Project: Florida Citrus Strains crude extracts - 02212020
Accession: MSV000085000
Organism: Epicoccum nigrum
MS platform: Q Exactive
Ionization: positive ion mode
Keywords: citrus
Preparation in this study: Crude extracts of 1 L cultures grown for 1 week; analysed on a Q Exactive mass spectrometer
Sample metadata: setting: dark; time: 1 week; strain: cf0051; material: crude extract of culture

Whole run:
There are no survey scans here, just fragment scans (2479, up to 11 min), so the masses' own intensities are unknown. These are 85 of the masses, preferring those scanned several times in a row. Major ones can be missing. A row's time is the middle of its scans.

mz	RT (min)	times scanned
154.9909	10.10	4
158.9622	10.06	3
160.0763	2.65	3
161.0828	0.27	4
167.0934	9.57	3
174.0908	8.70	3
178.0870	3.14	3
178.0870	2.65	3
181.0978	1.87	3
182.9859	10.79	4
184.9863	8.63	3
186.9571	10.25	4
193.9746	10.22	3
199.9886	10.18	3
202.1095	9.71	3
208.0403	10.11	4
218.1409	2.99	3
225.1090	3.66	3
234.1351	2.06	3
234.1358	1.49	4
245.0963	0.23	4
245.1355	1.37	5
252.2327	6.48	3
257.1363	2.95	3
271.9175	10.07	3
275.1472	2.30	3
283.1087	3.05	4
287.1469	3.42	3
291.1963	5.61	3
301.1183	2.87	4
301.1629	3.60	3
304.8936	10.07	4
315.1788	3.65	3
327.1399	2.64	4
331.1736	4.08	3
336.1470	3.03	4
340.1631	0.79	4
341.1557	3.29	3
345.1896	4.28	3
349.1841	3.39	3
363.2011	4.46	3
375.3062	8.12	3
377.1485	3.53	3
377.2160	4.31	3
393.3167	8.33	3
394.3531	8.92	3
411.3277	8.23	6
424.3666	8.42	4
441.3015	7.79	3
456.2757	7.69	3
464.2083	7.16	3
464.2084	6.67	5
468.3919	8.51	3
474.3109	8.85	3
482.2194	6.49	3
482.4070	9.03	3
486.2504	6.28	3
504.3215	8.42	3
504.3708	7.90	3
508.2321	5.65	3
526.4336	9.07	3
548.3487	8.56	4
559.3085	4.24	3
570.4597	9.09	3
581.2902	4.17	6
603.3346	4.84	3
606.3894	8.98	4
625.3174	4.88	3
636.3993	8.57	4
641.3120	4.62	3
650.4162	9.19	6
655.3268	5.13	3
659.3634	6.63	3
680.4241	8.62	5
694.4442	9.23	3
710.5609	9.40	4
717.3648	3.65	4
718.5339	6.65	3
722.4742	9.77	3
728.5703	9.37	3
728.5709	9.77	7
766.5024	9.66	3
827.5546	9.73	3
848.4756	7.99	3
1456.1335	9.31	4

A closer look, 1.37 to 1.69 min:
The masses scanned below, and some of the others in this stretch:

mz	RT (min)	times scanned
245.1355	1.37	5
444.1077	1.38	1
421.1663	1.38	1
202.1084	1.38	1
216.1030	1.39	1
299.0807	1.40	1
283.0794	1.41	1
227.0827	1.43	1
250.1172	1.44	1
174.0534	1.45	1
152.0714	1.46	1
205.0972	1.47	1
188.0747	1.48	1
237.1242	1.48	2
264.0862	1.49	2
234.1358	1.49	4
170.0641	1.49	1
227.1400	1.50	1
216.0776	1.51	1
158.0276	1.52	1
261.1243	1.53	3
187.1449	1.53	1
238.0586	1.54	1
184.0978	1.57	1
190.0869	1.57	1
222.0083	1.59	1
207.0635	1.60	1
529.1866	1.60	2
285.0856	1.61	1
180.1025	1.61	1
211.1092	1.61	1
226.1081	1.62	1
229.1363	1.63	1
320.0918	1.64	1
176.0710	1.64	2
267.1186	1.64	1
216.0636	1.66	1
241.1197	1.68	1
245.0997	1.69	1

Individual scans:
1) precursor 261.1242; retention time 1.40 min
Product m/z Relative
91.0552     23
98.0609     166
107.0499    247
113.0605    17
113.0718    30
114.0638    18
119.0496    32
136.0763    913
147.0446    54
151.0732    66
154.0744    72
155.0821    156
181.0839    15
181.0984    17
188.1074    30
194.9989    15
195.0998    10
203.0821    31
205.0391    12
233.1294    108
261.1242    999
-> Formula C14H16N2O3, ion [M+H]+. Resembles cyclo(tyrosyl-prolyl) (C1CCN2C(=O)C(Cc3ccc(O)cc3)NC(=O)C12) but not peak for peak; possibly an isomer. (Organic acids and derivatives / Carboxylic acids and derivatives).
Peak assignments: 98.0609: C5H8NO+; 107.0499: C7H7O+; 113.0718: C5H9N2O+; 119.0496: C8H7O+; 136.0763: C8H10NO+; 147.0446: C9H7O2+; 155.0821: C7H11N2O2+; 188.1074: C12H14NO+; 233.1294: C13H17N2O2+; 261.1242: C14H17N2O3+ precursor

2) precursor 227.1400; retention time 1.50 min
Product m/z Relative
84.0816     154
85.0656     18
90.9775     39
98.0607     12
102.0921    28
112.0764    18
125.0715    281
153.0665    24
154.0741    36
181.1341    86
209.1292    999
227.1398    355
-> C11H19N2O3+; most likely C11H18N2O3 as [M+H]+. No structure assigned.
Peak assignments: 84.0816: C5H10N+; 125.0715: C6H9N2O+; 181.1341: C10H17N2O+; 209.1292: C11H17N2O2+; 227.1398: C11H19N2O3+ precursor

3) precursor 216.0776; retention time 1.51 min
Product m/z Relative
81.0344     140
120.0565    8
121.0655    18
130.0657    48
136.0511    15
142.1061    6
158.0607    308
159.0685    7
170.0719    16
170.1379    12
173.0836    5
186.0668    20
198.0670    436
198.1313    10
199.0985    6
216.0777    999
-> C11H10N3O2+; most likely C11H9N3O2 as [M+H]+. No structure assigned.
Structure candidates for C11H9N3O2 [M+H]+, most likely first: Pirquinozol, O=c1[nH]c2ccccc2c2cc(CO)nn12 15%; O=C(Nc1ccccc1O)c1cccnn1 (in silico) 4%; N-(3-hydroxy-2-pyridinyl)pyridine-3-carboxamide, O=C(Nc1ncccc1O)c1cccnc1 3%; something else 78%
Peak assignments: 81.0344: C5H5O+; 121.0655: C8H9O+; 130.0657: C9H8N+; 158.0607: C10H8NO+; 186.0668: C10H8N3O+; 198.0670: C11H8N3O+; 216.0777: C11H10N3O2+ precursor

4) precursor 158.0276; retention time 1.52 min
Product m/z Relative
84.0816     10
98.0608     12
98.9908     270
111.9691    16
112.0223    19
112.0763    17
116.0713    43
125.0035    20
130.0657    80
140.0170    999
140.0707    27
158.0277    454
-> C6H8NO2S+; most likely C6H7NO2S as [M+H]+. No structure assigned.
Peak assignments: 98.9908: C4H3OS+; 140.0170: C6H6NOS+; 158.0277: C6H8NO2S+ precursor

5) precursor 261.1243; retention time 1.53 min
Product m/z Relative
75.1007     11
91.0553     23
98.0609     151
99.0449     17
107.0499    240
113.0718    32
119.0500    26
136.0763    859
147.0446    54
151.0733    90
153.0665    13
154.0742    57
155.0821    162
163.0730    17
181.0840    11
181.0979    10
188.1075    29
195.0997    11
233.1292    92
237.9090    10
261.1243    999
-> Formula C14H16N2O3, ion [M+H]+. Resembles cyclo(tyrosyl-prolyl) (O=C1NC(Cc2ccc(O)cc2)C(=O)N2CCCC12) but not peak for peak; possibly an isomer.
Peak assignments: 98.0609: C5H8NO+; 107.0499: C7H7O+; 113.0718: C5H9N2O+; 119.0500: C8H7O+; 136.0763: C8H10NO+; 147.0446: C9H7O2+; 155.0821: C7H11N2O2+; 188.1075: C12H14NO+; 233.1292: C13H17N2O2+; 261.1243: C14H17N2O3+ precursor

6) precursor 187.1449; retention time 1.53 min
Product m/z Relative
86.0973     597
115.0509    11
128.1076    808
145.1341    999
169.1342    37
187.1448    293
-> C9H18N2O2, seen as [M+H]+; assigned to N-(5-acetamidopentyl)acetamide, CC(=O)NCCCCCNC(C)=O. Likely class: Carboxylic acids and derivatives.
Structure candidates for C9H18N2O2 [M+H]+, most likely first: N-(5-acetamidopentyl)acetamide, CC(=O)NCCCCCNC(C)=O 100%; something else 0%
Peak assignments: 86.0973: C5H12N+; 128.1076: C7H14NO+ from *CCCCCNC(C)=O; 145.1341: C7H17N2O+; 187.1448: C9H19N2O2+ precursor

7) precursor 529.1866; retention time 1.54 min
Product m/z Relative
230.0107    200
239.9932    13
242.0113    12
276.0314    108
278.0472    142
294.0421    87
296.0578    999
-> Candidate ion formulas, none certain: C23H33N2O10S+, score 0.34.

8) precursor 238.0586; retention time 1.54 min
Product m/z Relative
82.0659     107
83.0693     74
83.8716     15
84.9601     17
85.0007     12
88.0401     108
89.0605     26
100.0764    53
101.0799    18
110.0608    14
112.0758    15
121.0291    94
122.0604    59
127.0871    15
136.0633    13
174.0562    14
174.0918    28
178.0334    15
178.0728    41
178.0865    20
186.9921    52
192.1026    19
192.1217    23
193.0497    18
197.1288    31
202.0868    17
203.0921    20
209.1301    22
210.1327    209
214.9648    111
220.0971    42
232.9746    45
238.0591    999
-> Appears at about the same time as scan 3, and the two masses fit one molecule, C11H9N3O2, as [M+H]+ there and [M+Na]+ here. So this ion is probably C11H9N3NaO2+.

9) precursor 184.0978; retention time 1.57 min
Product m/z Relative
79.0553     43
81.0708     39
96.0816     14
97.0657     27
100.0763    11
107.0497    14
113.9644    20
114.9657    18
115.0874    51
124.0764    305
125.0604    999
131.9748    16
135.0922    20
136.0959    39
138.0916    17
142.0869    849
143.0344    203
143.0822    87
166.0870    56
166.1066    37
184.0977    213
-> C9H14NO3+; most likely C9H13NO3 as [M+H]+. No structure assigned.
Peak assignments: 79.0553: C6H7+; 124.0764: C7H10NO+; 125.0604: C7H9O2+; 142.0869: C7H12NO2+; 166.0870: C9H12NO2+; 184.0977: C9H14NO3+ precursor

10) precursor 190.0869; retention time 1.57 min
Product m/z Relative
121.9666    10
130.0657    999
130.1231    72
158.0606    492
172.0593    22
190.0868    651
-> C11H12NO2+; most likely C11H11NO2 as [M+H]+. No structure assigned.
Peak assignments: 130.0657: C9H8N+; 158.0606: C10H8NO+; 190.0868: C11H12NO2+ precursor

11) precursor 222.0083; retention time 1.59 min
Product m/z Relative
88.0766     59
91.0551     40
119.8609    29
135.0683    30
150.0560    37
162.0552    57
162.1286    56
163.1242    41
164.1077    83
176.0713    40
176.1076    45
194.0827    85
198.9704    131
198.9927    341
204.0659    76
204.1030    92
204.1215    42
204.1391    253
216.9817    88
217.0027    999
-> Not annotated.

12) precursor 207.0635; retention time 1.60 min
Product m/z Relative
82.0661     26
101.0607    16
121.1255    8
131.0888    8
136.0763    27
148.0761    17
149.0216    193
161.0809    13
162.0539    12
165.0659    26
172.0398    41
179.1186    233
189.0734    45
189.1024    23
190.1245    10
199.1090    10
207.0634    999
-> C9H12NaO4+; most likely C9H12O4 as [M+Na]+. No structure assigned.

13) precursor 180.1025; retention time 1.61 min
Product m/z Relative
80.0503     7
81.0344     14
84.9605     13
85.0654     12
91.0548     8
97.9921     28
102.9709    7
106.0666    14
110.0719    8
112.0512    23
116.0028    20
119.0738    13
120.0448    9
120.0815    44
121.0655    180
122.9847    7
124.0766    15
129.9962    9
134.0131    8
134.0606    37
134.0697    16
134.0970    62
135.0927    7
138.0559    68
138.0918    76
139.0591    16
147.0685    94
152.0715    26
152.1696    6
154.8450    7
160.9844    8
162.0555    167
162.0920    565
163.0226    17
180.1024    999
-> Ion formula C10H14NO2+; adduct and structure open.
Peak assignments: 120.0815: C8H10N+; 121.0655: C8H9O+; 134.0606: C8H8NO+; 134.0970: C9H12N+; 138.0559: C7H8NO2+; 138.0918: C8H12NO+; 147.0685: C9H9NO+•; 152.0715: C8H10NO2+; 162.0920: C10H12NO+; 180.1024: C10H14NO2+ precursor

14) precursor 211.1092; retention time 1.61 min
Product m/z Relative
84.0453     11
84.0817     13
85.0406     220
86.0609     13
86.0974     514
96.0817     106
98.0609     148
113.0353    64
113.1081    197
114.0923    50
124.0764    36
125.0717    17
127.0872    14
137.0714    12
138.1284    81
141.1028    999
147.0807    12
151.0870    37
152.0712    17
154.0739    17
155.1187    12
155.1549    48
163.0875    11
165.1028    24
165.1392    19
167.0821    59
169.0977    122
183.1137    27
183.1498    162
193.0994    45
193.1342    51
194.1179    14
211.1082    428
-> Ion formula C10H15N2O3+; adduct and structure open.
Peak assignments: 85.0406: C3H5N2O+; 86.0974: C5H12N+; 96.0817: C6H10N+; 98.0609: C5H8NO+; 113.0353: C4H5N2O2+; 113.1081: C6H13N2+; 114.0923: C6H12NO+; 141.1028: C7H13N2O+; 167.0821: C8H11N2O2+; 169.0977: C8H13N2O2+; 211.1082: C10H15N2O3+ precursor

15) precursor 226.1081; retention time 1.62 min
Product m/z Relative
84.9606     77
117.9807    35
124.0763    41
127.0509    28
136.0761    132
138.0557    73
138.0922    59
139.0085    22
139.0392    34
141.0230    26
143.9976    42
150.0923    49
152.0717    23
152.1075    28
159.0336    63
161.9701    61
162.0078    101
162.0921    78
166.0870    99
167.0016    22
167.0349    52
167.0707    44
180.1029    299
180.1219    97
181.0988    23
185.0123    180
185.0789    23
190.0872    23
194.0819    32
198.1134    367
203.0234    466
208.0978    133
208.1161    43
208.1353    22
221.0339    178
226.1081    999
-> Tentative composition C11H16NO4+.
Peak assignments: 124.0763: C7H10NO+; 136.0761: C8H10NO+; 138.0557: C7H8NO2+; 138.0922: C8H12NO+; 139.0392: C7H7O3+; 150.0923: C9H12NO+; 152.0717: C8H10NO2+; 152.1075: C9H14NO+; 162.0921: C10H12NO+; 166.0870: C9H12NO2+; 167.0349: C8H7O4+; 167.0707: C9H11O3+; 180.1029: C10H14NO2+; 190.0872: C11H12NO2+; 194.0819: C10H12NO3+; 198.1134: C10H16NO3+; 208.0978: C11H14NO3+; 226.1081: C11H16NO4+ precursor

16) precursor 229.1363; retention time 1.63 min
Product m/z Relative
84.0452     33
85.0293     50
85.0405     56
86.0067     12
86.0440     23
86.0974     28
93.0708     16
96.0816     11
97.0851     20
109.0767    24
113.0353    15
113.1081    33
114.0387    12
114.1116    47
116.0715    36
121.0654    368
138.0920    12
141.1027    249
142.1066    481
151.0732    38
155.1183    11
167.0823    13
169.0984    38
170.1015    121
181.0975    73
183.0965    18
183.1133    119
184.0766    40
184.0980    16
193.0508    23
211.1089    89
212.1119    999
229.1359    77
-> Small ions: 141.1027 C7H13N2O+, 85.0405 C3H5N2O+.

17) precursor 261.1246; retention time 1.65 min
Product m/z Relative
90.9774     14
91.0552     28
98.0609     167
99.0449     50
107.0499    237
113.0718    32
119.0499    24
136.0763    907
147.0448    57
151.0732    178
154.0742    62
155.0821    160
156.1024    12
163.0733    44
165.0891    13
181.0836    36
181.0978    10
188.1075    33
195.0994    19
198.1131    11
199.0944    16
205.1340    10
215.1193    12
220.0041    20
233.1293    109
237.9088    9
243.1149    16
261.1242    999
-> Level 3: C14H16N2O3 | [M+H]+ | cyclo(tyrosyl-prolyl) or isomer | O=C1NC(Cc2ccc(O)cc2)C(=O)N2CCCC12.
Peak assignments: 98.0609: C5H8NO+; 107.0499: C7H7O+; 113.0718: C5H9N2O+; 119.0499: C8H7O+; 136.0763: C8H10NO+; 147.0448: C9H7O2+; 155.0821: C7H11N2O2+; 188.1075: C12H14NO+; 233.1293: C13H17N2O2+; 261.1242: C14H17N2O3+ precursor

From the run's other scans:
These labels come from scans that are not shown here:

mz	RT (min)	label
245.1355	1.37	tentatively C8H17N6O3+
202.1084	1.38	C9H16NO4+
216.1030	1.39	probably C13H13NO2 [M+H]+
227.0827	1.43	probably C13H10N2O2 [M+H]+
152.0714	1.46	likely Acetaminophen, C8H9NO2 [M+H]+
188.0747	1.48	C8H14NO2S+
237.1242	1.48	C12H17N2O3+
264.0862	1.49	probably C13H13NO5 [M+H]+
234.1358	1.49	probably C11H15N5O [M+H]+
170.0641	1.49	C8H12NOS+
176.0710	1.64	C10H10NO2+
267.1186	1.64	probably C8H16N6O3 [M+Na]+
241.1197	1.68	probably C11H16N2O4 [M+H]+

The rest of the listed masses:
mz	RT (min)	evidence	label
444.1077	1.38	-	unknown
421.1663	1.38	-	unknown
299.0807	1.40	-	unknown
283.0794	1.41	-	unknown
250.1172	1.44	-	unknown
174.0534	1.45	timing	probably [M+Na]+ of the molecule that gives 152.0714 (likely Acetaminophen)
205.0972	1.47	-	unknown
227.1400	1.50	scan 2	probably C11H18N2O3 [M+H]+
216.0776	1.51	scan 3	probably C11H9N3O2 [M+H]+
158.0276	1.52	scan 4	probably C6H7NO2S [M+H]+
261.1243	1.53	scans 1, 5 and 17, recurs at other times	tentatively cyclo(tyrosyl-prolyl) or an isomer, C14H16N2O3 [M+H]+ (perhaps background, or a peak's tail)
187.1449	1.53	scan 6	N-(5-acetamidopentyl)acetamide, C9H18N2O2 [M+H]+
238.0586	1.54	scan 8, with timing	probably [M+Na]+ of the molecule that gives 216.0776 (C11H9N3O2)
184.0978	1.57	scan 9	probably C9H13NO3 [M+H]+
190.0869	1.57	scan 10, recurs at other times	probably C11H11NO2 [M+H]+ (perhaps background, or a peak's tail)
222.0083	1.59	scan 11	unknown
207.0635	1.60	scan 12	probably C9H12O4 [M+Na]+
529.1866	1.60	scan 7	unknown
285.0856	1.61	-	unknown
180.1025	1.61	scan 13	C10H14NO2+
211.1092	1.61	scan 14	C10H15N2O3+
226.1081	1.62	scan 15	tentatively C11H16NO4+
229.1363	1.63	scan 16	unknown
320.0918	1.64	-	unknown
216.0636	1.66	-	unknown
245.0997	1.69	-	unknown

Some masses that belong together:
- At 1.46 min, 2 masses probably come from one molecule, likely Acetaminophen (C8H9NO2): 152.0714 [M+H]+ and 174.0534 [M+Na]+.
- At 1.51 min, 2 masses probably come from one molecule, C11H9N3O2: 216.0776 [M+H]+ and 238.0586 [M+Na]+.